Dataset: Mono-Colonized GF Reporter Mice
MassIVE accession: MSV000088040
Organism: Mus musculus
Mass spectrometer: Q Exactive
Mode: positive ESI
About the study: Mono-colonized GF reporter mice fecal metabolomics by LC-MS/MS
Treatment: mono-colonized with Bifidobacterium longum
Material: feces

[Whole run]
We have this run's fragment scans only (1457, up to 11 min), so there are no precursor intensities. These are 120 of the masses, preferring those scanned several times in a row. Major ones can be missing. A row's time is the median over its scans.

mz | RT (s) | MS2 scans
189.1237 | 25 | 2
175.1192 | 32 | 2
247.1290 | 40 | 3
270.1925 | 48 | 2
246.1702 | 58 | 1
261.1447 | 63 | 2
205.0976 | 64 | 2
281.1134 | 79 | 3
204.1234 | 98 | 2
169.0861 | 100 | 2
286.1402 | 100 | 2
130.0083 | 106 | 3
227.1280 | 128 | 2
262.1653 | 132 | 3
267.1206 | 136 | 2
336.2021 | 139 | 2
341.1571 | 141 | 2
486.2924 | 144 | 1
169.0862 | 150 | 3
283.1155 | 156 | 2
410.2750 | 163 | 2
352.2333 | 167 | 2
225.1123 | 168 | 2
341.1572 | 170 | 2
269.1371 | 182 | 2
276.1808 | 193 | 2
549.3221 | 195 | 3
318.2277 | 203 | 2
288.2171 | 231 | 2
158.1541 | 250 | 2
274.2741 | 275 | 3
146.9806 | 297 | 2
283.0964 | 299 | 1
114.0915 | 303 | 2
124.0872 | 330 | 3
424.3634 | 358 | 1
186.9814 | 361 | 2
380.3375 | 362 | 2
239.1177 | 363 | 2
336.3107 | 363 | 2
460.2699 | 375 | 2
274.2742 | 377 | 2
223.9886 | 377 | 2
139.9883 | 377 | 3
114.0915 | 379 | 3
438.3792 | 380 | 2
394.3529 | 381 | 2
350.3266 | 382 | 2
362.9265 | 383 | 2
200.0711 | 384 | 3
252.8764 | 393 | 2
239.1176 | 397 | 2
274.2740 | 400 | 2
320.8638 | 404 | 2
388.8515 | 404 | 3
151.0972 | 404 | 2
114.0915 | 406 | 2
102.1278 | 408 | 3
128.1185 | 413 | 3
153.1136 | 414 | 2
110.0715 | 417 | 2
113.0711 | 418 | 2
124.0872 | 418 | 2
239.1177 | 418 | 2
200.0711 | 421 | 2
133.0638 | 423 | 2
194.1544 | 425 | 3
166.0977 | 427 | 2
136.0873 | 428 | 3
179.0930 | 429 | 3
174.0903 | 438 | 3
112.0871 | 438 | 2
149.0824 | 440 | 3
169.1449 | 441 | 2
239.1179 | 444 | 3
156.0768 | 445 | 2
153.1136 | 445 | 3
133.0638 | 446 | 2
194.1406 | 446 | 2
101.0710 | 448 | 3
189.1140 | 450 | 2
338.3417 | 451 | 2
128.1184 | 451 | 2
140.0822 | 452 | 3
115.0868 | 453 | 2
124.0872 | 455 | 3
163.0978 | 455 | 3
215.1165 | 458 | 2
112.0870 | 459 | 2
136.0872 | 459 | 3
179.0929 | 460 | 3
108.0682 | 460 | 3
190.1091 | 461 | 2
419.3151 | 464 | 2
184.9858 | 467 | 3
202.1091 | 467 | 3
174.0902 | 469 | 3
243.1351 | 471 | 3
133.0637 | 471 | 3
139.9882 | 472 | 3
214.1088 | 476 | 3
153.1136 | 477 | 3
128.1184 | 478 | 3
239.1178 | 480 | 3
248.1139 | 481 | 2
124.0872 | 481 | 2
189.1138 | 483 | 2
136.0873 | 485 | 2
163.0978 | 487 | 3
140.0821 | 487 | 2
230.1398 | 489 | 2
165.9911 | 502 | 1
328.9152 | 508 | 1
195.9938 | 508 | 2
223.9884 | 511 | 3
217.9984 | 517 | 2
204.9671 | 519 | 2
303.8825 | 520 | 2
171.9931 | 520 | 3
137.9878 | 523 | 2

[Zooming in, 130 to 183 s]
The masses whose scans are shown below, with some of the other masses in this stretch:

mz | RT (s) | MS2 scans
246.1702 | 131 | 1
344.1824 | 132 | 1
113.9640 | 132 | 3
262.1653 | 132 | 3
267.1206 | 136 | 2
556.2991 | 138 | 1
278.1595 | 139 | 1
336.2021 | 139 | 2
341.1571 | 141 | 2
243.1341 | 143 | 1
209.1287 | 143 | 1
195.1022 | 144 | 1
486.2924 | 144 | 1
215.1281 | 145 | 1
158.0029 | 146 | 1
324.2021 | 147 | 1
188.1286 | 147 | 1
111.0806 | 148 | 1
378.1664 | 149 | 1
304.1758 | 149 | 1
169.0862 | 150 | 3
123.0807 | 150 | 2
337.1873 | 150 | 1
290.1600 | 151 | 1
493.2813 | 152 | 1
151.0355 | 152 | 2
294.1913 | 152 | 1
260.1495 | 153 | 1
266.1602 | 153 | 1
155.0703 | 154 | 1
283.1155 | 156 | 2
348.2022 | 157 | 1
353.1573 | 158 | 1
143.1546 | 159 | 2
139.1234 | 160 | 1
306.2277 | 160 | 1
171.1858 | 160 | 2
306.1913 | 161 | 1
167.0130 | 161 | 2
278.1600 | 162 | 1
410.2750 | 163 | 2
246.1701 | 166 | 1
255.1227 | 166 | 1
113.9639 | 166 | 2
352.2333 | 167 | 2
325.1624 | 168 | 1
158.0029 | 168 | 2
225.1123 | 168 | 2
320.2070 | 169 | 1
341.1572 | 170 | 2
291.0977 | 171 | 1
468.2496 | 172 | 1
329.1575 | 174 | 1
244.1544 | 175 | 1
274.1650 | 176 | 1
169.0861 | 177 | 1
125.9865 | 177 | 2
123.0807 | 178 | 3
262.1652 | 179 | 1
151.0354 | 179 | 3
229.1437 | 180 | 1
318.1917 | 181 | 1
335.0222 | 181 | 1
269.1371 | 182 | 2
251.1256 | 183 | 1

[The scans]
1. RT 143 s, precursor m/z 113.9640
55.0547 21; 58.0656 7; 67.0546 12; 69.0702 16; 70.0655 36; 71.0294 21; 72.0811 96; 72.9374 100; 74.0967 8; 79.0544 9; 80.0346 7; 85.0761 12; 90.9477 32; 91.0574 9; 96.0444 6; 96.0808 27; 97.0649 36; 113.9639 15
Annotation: No confident match or formula.

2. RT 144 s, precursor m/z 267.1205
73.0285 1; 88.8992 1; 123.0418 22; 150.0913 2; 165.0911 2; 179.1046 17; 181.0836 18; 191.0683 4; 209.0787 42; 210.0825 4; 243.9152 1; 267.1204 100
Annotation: Likely formula C12H20O5 ([M+Na]+, ion C12H20NaO5+). Estimated probability 0.75.
Assigned peaks: 123.0418 C5H8NaO2+ (loss of C7H12O3); 165.0911 C10H13O2+; 179.1046 C9H16NaO2+ (loss of C3H4O3); 181.0836 C8H14NaO3+ (loss of C4H6O2); 191.0683 C9H12NaO3+ (loss of C3H8O2); 209.0787 C9H14NaO4+ (loss of C3H6O); 267.1204 precursor

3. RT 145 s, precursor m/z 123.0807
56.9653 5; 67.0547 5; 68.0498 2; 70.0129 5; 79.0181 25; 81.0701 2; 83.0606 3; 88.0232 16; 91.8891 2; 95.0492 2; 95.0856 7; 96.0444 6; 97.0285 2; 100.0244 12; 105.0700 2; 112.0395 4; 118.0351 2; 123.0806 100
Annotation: Composition C8H11O+; not identified further. May be an in-source fragment.

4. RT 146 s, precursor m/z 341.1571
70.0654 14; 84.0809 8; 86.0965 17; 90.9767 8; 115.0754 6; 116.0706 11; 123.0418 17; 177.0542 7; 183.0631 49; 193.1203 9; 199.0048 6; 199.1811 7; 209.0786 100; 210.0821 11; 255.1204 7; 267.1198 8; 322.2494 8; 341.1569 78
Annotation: By mass alone: 116.0706 C5H10NO2+, 115.0754 C6H11O2+, 86.0965 C5H12N+, 84.0809 C5H10N+, 70.0654 C4H8N+.

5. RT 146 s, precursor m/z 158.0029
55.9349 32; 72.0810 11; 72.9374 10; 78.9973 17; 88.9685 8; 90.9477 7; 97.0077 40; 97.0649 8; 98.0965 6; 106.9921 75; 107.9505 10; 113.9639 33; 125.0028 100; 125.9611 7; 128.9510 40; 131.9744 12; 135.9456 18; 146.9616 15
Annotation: Likely iron adduct ion: FeC5H10O2+. A better scan would help confirm this. Estimated probability 0.95.

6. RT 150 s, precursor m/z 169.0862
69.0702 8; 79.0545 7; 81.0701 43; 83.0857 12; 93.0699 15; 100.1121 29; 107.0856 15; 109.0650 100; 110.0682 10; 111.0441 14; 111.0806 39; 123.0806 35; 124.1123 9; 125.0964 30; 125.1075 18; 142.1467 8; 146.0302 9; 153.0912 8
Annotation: Likely formula C9H12O3 ([M+H]+, ion C9H13O3+). Estimated probability 0.84.
Assigned peaks: 69.0702 C5H9+ (loss of C4H4O3); 79.0545 C6H7+ (loss of C3H6O3); 81.0701 C6H9+ (loss of C3H4O3); 83.0857 C6H11+ (loss of C3H2O3); 93.0699 C7H9+ (loss of C2H4O3); 107.0856 C8H11+ (loss of CH2O3); 109.0650 C7H9O+ (loss of C2H4O2); 111.0441 C6H7O2+ (loss of C3H6O); 111.0806 C7H11O+ (loss of C2H2O2); 123.0806 C8H11O+ (loss of CH2O2); 125.0964 C8H13O+ (loss of CO2)

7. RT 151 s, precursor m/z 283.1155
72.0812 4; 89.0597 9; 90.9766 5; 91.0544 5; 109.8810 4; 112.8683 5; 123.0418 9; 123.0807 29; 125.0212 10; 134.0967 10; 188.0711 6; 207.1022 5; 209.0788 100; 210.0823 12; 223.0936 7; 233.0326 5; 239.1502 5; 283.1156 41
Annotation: Likely formula C12H20O6 ([M+Na]+, ion C12H20NaO6+). Estimated probability 0.83.
Structure candidates for C12H20O6 [M+Na]+, most likely first: Cinbotolide D, CC1C(=O)OC(C)(C2OC(C)(O)C(O)C2C)C1O 0.06; 1,2,3-tripropanoylglycerol, CCC(=O)OCC(COC(=O)CC)OC(=O)CC 0.06; other 0.88
Assigned peaks: 89.0597 C4H9O2+ (loss of C8H11NaO4); 91.0544 C7H7+; 123.0418 C5H8NaO2+ (loss of C7H12O4); 123.0807 C8H11O+ (loss of C4H9NaO5); 125.0212 C4H6NaO3+ (loss of C8H14O3); 207.1022 C12H15O3+; 209.0788 C9H14NaO4+ (loss of C3H6O2); 223.0936 C10H16NaO4+ (loss of C2H4O2); 283.1156 precursor

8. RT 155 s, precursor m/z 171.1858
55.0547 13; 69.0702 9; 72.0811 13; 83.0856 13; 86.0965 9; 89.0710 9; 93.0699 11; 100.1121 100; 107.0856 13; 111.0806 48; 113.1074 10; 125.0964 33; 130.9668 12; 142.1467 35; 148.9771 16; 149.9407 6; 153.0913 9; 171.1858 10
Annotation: Likely formula C10H22N2 ([M+H]+, ion C10H23N2+). Estimated probability 0.84.
Assigned peaks: 55.0547 C4H7+ (loss of C6H16N2); 69.0702 C5H9+ (loss of C5H14N2); 72.0811 C4H10N+ (loss of C6H13N); 83.0856 C6H11+ (loss of C4H12N2); 86.0965 C5H12N+ (loss of C5H11N); 93.0699 C7H9+; 100.1121 C6H14N+ (loss of C4H9N); 113.1074 C6H13N2+ (loss of C4H10); 171.1858 precursor

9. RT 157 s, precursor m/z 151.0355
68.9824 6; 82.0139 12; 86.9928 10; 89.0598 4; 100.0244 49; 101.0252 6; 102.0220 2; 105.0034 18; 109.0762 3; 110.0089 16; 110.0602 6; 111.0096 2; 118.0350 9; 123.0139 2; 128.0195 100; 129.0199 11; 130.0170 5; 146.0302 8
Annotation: Likely magnesium adduct ion: MgC5H7N2O2+. Estimated probability 0.79.

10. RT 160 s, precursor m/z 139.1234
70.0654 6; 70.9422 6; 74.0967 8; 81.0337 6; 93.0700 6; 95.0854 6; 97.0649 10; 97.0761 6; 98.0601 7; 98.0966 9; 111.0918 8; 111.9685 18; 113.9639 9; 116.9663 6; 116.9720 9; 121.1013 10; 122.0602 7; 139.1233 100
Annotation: Tentative composition C8H15N2+. This spectrum alone may not be enough to confirm it.

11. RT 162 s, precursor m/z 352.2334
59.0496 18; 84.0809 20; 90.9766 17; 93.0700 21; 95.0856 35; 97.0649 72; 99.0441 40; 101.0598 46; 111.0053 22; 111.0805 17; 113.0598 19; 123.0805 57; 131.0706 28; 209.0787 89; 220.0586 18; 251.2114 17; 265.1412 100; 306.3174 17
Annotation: Likely formula C16H30O7 ([M+NH4]+, ion C16H34NO7+). A better scan would help confirm this. Estimated probability 0.89.
Assigned peaks: 59.0496 C3H7O+; 93.0700 C7H9+; 95.0856 C7H11+; 97.0649 C6H9O+; 99.0441 C5H7O2+; 101.0598 C5H9O2+; 111.0805 C7H11O+; 113.0598 C6H9O2+; 123.0805 C8H11O+; 131.0706 C6H11O3+

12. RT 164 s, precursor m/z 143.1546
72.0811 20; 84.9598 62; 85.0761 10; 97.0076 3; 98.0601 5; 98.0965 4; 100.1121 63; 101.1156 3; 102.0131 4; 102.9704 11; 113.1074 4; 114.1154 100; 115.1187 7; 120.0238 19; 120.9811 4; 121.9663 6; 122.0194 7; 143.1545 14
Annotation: Likely formula C8H18N2 ([M+H]+, ion C8H19N2+). Estimated probability 0.74.
Assigned peaks: 72.0811 C4H10N+ (loss of C4H9N); 85.0761 C4H9N2+ (loss of C4H10); 98.0965 C6H12N+ (loss of C2H7N); 100.1121 C6H14N+ (loss of C2H5N); 113.1074 C6H13N2+ (loss of C2H6); 143.1545 precursor

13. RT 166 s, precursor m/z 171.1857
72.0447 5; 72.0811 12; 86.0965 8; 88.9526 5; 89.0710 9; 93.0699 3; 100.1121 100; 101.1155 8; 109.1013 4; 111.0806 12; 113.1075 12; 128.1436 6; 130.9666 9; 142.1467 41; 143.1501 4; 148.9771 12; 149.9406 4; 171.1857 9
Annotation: Likely formula C10H22N2 ([M+H]+, ion C10H23N2+). Estimated probability 0.88.
Structure candidates for C10H22N2 [M+H]+, most likely first: N,N,N',N'-tetraethylethene-1,2-diamine, CCN(C=CN(CC)CC)CC 0.17; other 0.83
Assigned peaks: 72.0811 C4H10N+ (loss of C6H13N); 86.0965 C5H12N+ (loss of C5H11N); 100.1121 C6H14N+ (loss of C4H9N); 113.1075 C6H13N2+ (loss of C4H10); 128.1436 C8H18N+ (loss of C2H5N); 171.1857 precursor

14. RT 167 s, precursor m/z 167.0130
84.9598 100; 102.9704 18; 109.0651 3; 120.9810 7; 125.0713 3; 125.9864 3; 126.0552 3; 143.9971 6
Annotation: Reads as inorganic or metal-containing ion. Estimated probability 0.80.

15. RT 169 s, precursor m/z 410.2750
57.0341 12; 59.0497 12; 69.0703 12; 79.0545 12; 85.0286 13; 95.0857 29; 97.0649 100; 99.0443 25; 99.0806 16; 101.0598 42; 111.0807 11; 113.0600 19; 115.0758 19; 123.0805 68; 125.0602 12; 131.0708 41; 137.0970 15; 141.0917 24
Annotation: Likely formula C19H36O8 ([M+NH4]+, ion C19H40NO8+). Estimated probability 0.80.
Assigned peaks: 57.0341 C3H5O+; 59.0497 C3H7O+; 69.0703 C5H9+; 79.0545 C6H7+; 85.0286 C4H5O2+; 95.0857 C7H11+; 97.0649 C6H9O+; 99.0443 C5H7O2+; 99.0806 C6H11O+; 101.0598 C5H9O2+; 111.0807 C7H11O+; 113.0600 C6H9O2+; 115.0758 C6H11O2+; 123.0805 C8H11O+; 125.0602 C7H9O2+; 131.0708 C6H11O3+; 137.0970 C9H13O+; 141.0917 C8H13O2+

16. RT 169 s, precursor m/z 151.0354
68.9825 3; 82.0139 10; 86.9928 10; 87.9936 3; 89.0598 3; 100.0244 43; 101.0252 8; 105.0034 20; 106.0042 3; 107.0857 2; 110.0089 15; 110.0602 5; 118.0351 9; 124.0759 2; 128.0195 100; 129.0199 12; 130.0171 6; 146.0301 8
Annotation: Likely magnesium adduct ion: MgC5H7N2O2+. Estimated probability 0.79.

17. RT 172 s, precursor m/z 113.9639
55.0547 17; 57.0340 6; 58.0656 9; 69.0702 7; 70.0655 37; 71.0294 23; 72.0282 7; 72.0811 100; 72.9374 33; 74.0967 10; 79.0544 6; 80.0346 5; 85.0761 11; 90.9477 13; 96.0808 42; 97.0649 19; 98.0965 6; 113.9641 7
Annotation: Unassigned.

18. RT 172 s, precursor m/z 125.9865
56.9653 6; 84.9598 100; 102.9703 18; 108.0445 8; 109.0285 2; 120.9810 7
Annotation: Likely calcium adduct ion: CaC3H4NO2+. Estimated probability 0.65.

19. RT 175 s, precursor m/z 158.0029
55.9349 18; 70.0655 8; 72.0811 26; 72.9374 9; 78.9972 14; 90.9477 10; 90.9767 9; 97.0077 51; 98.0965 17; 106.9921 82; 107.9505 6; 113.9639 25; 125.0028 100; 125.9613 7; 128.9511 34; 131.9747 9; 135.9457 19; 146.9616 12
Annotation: No confident match or formula.

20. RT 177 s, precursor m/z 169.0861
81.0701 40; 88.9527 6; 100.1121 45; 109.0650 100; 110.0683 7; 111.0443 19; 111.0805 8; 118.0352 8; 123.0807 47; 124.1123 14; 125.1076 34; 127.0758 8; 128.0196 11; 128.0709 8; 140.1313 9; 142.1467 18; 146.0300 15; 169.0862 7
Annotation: Likely formula C9H12O3 ([M+H]+, ion C9H13O3+). Estimated probability 0.92.
Assigned peaks: 81.0701 C6H9+ (loss of C3H4O3); 109.0650 C7H9O+ (loss of C2H4O2); 111.0443 C6H7O2+ (loss of C3H6O); 111.0805 C7H11O+ (loss of C2H2O2); 123.0807 C8H11O+ (loss of CH2O2); 127.0758 C7H11O2+ (loss of C2H2O); 169.0862 precursor

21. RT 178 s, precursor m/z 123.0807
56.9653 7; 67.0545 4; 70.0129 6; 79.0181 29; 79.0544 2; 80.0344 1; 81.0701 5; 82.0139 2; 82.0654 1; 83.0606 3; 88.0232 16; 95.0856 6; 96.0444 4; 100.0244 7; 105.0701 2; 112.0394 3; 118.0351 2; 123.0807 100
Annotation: Likely formula C8H10O ([M+H]+, ion C8H11O+). Estimated probability 0.97.
Assigned peaks: 67.0545 C5H7+ (loss of C3H4O); 79.0181 C5H3O+ (loss of C3H8); 79.0544 C6H7+ (loss of C2H4O); 81.0701 C6H9+ (loss of C2H2O); 95.0856 C7H11+ (loss of CO); 105.0701 C8H9+ (loss of H2O); 123.0807 precursor

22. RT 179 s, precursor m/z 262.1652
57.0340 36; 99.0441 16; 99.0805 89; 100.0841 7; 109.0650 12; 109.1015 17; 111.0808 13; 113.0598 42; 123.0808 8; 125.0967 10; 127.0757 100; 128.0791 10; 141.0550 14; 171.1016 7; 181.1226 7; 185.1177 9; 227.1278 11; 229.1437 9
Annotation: Likely formula C12H20O5 ([M+NH4]+, ion C12H24NO5+). Estimated probability 0.94.
Assigned peaks: 57.0340 C3H5O+; 99.0441 C5H7O2+ (loss of C7H17NO3); 99.0805 C6H11O+ (loss of C6H13NO4); 109.0650 C7H9O+; 109.1015 C8H13+ (loss of C4H11NO5); 111.0808 C7H11O+ (loss of C5H13NO4); 113.0598 C6H9O2+ (loss of C6H15NO3); 123.0808 C8H11O+; 125.0967 C8H13O+ (loss of C4H11NO4); 127.0757 C7H11O2+ (loss of C5H13NO3); 141.0550 C7H9O3+; 171.1016 C9H15O3+ (loss of C3H9NO2); 181.1226 C11H17O2+; 185.1177 C10H17O3+ (loss of C2H7NO2); 227.1278 C12H19O4+ (loss of H2O + NH3)

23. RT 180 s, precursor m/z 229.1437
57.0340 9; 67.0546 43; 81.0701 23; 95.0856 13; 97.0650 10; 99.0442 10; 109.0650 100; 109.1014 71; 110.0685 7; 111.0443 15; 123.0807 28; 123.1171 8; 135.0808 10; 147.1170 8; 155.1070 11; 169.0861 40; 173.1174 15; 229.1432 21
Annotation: Likely formula C12H20O4 ([M+H]+, ion C12H21O4+). Estimated probability 0.96.
Assigned peaks: 57.0340 C3H5O+ (loss of C9H16O3); 67.0546 C5H7+ (loss of C7H14O4); 81.0701 C6H9+ (loss of C6H12O4); 95.0856 C7H11+ (loss of C5H10O4); 97.0650 C6H9O+ (loss of C6H12O3); 99.0442 C5H7O2+ (loss of C7H14O2); 109.0650 C7H9O+ (loss of C5H12O3); 109.1014 C8H13+ (loss of C4H8O4); 111.0443 C6H7O2+ (loss of C6H14O2); 123.0807 C8H11O+ (loss of C4H10O3); 123.1171 C9H15+ (loss of C3H6O4); 135.0808 C9H11O+; 147.1170 C11H15+; 155.1070 C9H15O2+ (loss of C3H6O2); 169.0861 C9H13O3+ (loss of C3H8O); 173.1174 C9H17O3+ (loss of C3H4O); 229.1432 precursor

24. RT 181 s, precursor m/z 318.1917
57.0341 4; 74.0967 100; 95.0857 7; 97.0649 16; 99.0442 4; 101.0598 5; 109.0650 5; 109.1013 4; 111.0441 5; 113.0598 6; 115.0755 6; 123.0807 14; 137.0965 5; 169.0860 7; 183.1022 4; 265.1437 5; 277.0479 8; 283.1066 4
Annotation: Composition C15H28NO6+; not identified further. Estimated probability 0.95.
Assigned peaks: 95.0857 C7H11+; 97.0649 C6H9O+; 99.0442 C5H7O2+; 101.0598 C5H9O2+; 109.0650 C7H9O+; 109.1013 C8H13+; 111.0441 C6H7O2+; 113.0598 C6H9O2+; 115.0755 C6H11O2+; 123.0807 C8H11O+ (loss of C7H17NO5); 137.0965 C9H13O+ (loss of C6H15NO5); 169.0860 C9H13O3+ (loss of C6H15NO3); 265.1437 C15H21O4+ (loss of 2 H2O + NH3)

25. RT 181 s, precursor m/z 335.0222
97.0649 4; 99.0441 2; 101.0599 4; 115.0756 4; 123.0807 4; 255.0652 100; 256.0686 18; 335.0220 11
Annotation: Likely formula C15H10O7S ([M+H]+, ion C15H11O7S+). Estimated probability 0.97.
Assigned peaks: 255.0652 C15H11O4+ (loss of SO3); 335.0220 precursor

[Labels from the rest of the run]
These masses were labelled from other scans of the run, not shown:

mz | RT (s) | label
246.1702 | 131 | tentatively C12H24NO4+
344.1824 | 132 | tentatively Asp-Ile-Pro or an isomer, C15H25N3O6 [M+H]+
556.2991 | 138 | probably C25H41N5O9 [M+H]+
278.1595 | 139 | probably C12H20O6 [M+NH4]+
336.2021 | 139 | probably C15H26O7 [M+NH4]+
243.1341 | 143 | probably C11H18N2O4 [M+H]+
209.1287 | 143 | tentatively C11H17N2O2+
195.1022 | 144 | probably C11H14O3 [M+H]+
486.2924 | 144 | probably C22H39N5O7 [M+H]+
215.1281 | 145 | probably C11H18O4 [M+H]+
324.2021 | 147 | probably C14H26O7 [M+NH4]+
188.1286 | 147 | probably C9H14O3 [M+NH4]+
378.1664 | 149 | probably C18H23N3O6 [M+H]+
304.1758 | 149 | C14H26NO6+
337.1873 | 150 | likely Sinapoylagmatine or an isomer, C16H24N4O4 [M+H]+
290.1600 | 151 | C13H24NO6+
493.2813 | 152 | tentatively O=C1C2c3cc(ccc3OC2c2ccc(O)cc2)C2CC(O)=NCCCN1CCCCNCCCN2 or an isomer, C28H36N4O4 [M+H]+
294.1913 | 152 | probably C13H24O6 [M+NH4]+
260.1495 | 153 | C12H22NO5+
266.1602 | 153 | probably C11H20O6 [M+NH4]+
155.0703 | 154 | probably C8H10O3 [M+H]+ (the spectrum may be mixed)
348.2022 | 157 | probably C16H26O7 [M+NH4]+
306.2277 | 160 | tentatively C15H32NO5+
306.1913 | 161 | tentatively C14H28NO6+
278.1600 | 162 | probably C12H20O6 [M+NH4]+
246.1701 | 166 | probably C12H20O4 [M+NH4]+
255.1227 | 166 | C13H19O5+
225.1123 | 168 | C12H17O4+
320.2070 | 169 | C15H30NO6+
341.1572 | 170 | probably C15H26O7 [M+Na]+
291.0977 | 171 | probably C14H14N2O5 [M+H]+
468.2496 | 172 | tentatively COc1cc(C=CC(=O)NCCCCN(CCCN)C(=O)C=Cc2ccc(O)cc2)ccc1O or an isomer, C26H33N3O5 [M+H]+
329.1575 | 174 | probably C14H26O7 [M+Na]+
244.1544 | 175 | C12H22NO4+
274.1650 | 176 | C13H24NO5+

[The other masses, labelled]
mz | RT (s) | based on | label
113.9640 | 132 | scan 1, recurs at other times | unassigned (perhaps background, or a peak's tail)
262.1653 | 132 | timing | probably [M+NH4]+ of the molecule that gives 267.1206 (C12H20O5)
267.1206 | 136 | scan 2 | probably C12H20O5 [M+Na]+
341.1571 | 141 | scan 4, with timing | probably [M+Na]+ of the molecule that gives 336.2021 (C15H26O7)
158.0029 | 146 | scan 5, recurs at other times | probably an iron adduct ion (perhaps background, or a peak's tail)
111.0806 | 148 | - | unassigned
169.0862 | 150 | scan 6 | probably C9H12O3 [M+H]+
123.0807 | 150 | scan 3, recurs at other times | probably C8H11O+ (perhaps background, or a peak's tail)
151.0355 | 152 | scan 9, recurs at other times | probably a magnesium adduct ion (perhaps background, or a peak's tail)
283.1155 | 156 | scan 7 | probably C12H20O6 [M+Na]+
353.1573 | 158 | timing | probably [M+Na]+ of the molecule that gives 348.2022 (C16H26O7)
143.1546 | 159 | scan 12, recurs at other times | probably C8H18N2 [M+H]+ (perhaps background, or a peak's tail)
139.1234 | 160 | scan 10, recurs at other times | tentatively C8H15N2+ (perhaps background, or a peak's tail)
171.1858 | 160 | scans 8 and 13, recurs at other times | probably C10H22N2 [M+H]+ (perhaps background, or a peak's tail)
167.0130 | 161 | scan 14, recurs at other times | probably an inorganic or metal-containing ion (perhaps background, or a peak's tail)
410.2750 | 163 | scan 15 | probably C19H36O8 [M+NH4]+
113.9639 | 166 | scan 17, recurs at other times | unassigned (perhaps background, or a peak's tail)
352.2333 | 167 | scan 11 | probably C16H30O7 [M+NH4]+
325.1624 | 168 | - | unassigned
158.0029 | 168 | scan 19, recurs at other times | unassigned (perhaps background, or a peak's tail)
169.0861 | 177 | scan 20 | probably C9H12O3 [M+H]+
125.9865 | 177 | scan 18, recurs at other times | probably a calcium adduct ion (perhaps background, or a peak's tail)
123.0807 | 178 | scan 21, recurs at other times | probably C8H10O [M+H]+ (perhaps background, or a peak's tail)
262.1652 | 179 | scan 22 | probably C12H20O5 [M+NH4]+
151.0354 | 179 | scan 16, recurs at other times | probably a magnesium adduct ion (perhaps background, or a peak's tail)
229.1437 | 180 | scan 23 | probably C12H20O4 [M+H]+
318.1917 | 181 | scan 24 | C15H28NO6+
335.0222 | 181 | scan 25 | probably C15H10O7S [M+H]+
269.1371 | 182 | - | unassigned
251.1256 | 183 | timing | probably [M+Na]+ of the molecule that gives 229.1437 (C12H20O4)

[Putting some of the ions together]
- At 136 s, 2 masses probably come from one molecule, C12H20O5: 267.1206 [M+Na]+ and 262.1653 [M+NH4]+.
- At 139 s, 2 masses probably come from one molecule, C15H26O7: 336.2021 [M+NH4]+ and 341.1571 [M+Na]+.
- At 157 s, 2 masses probably come from one molecule, C16H26O7: 348.2022 [M+NH4]+ and 353.1573 [M+Na]+.
- At 180 s, 2 masses probably come from one molecule, C12H20O4: 229.1437 [M+H]+ and 251.1256 [M+Na]+.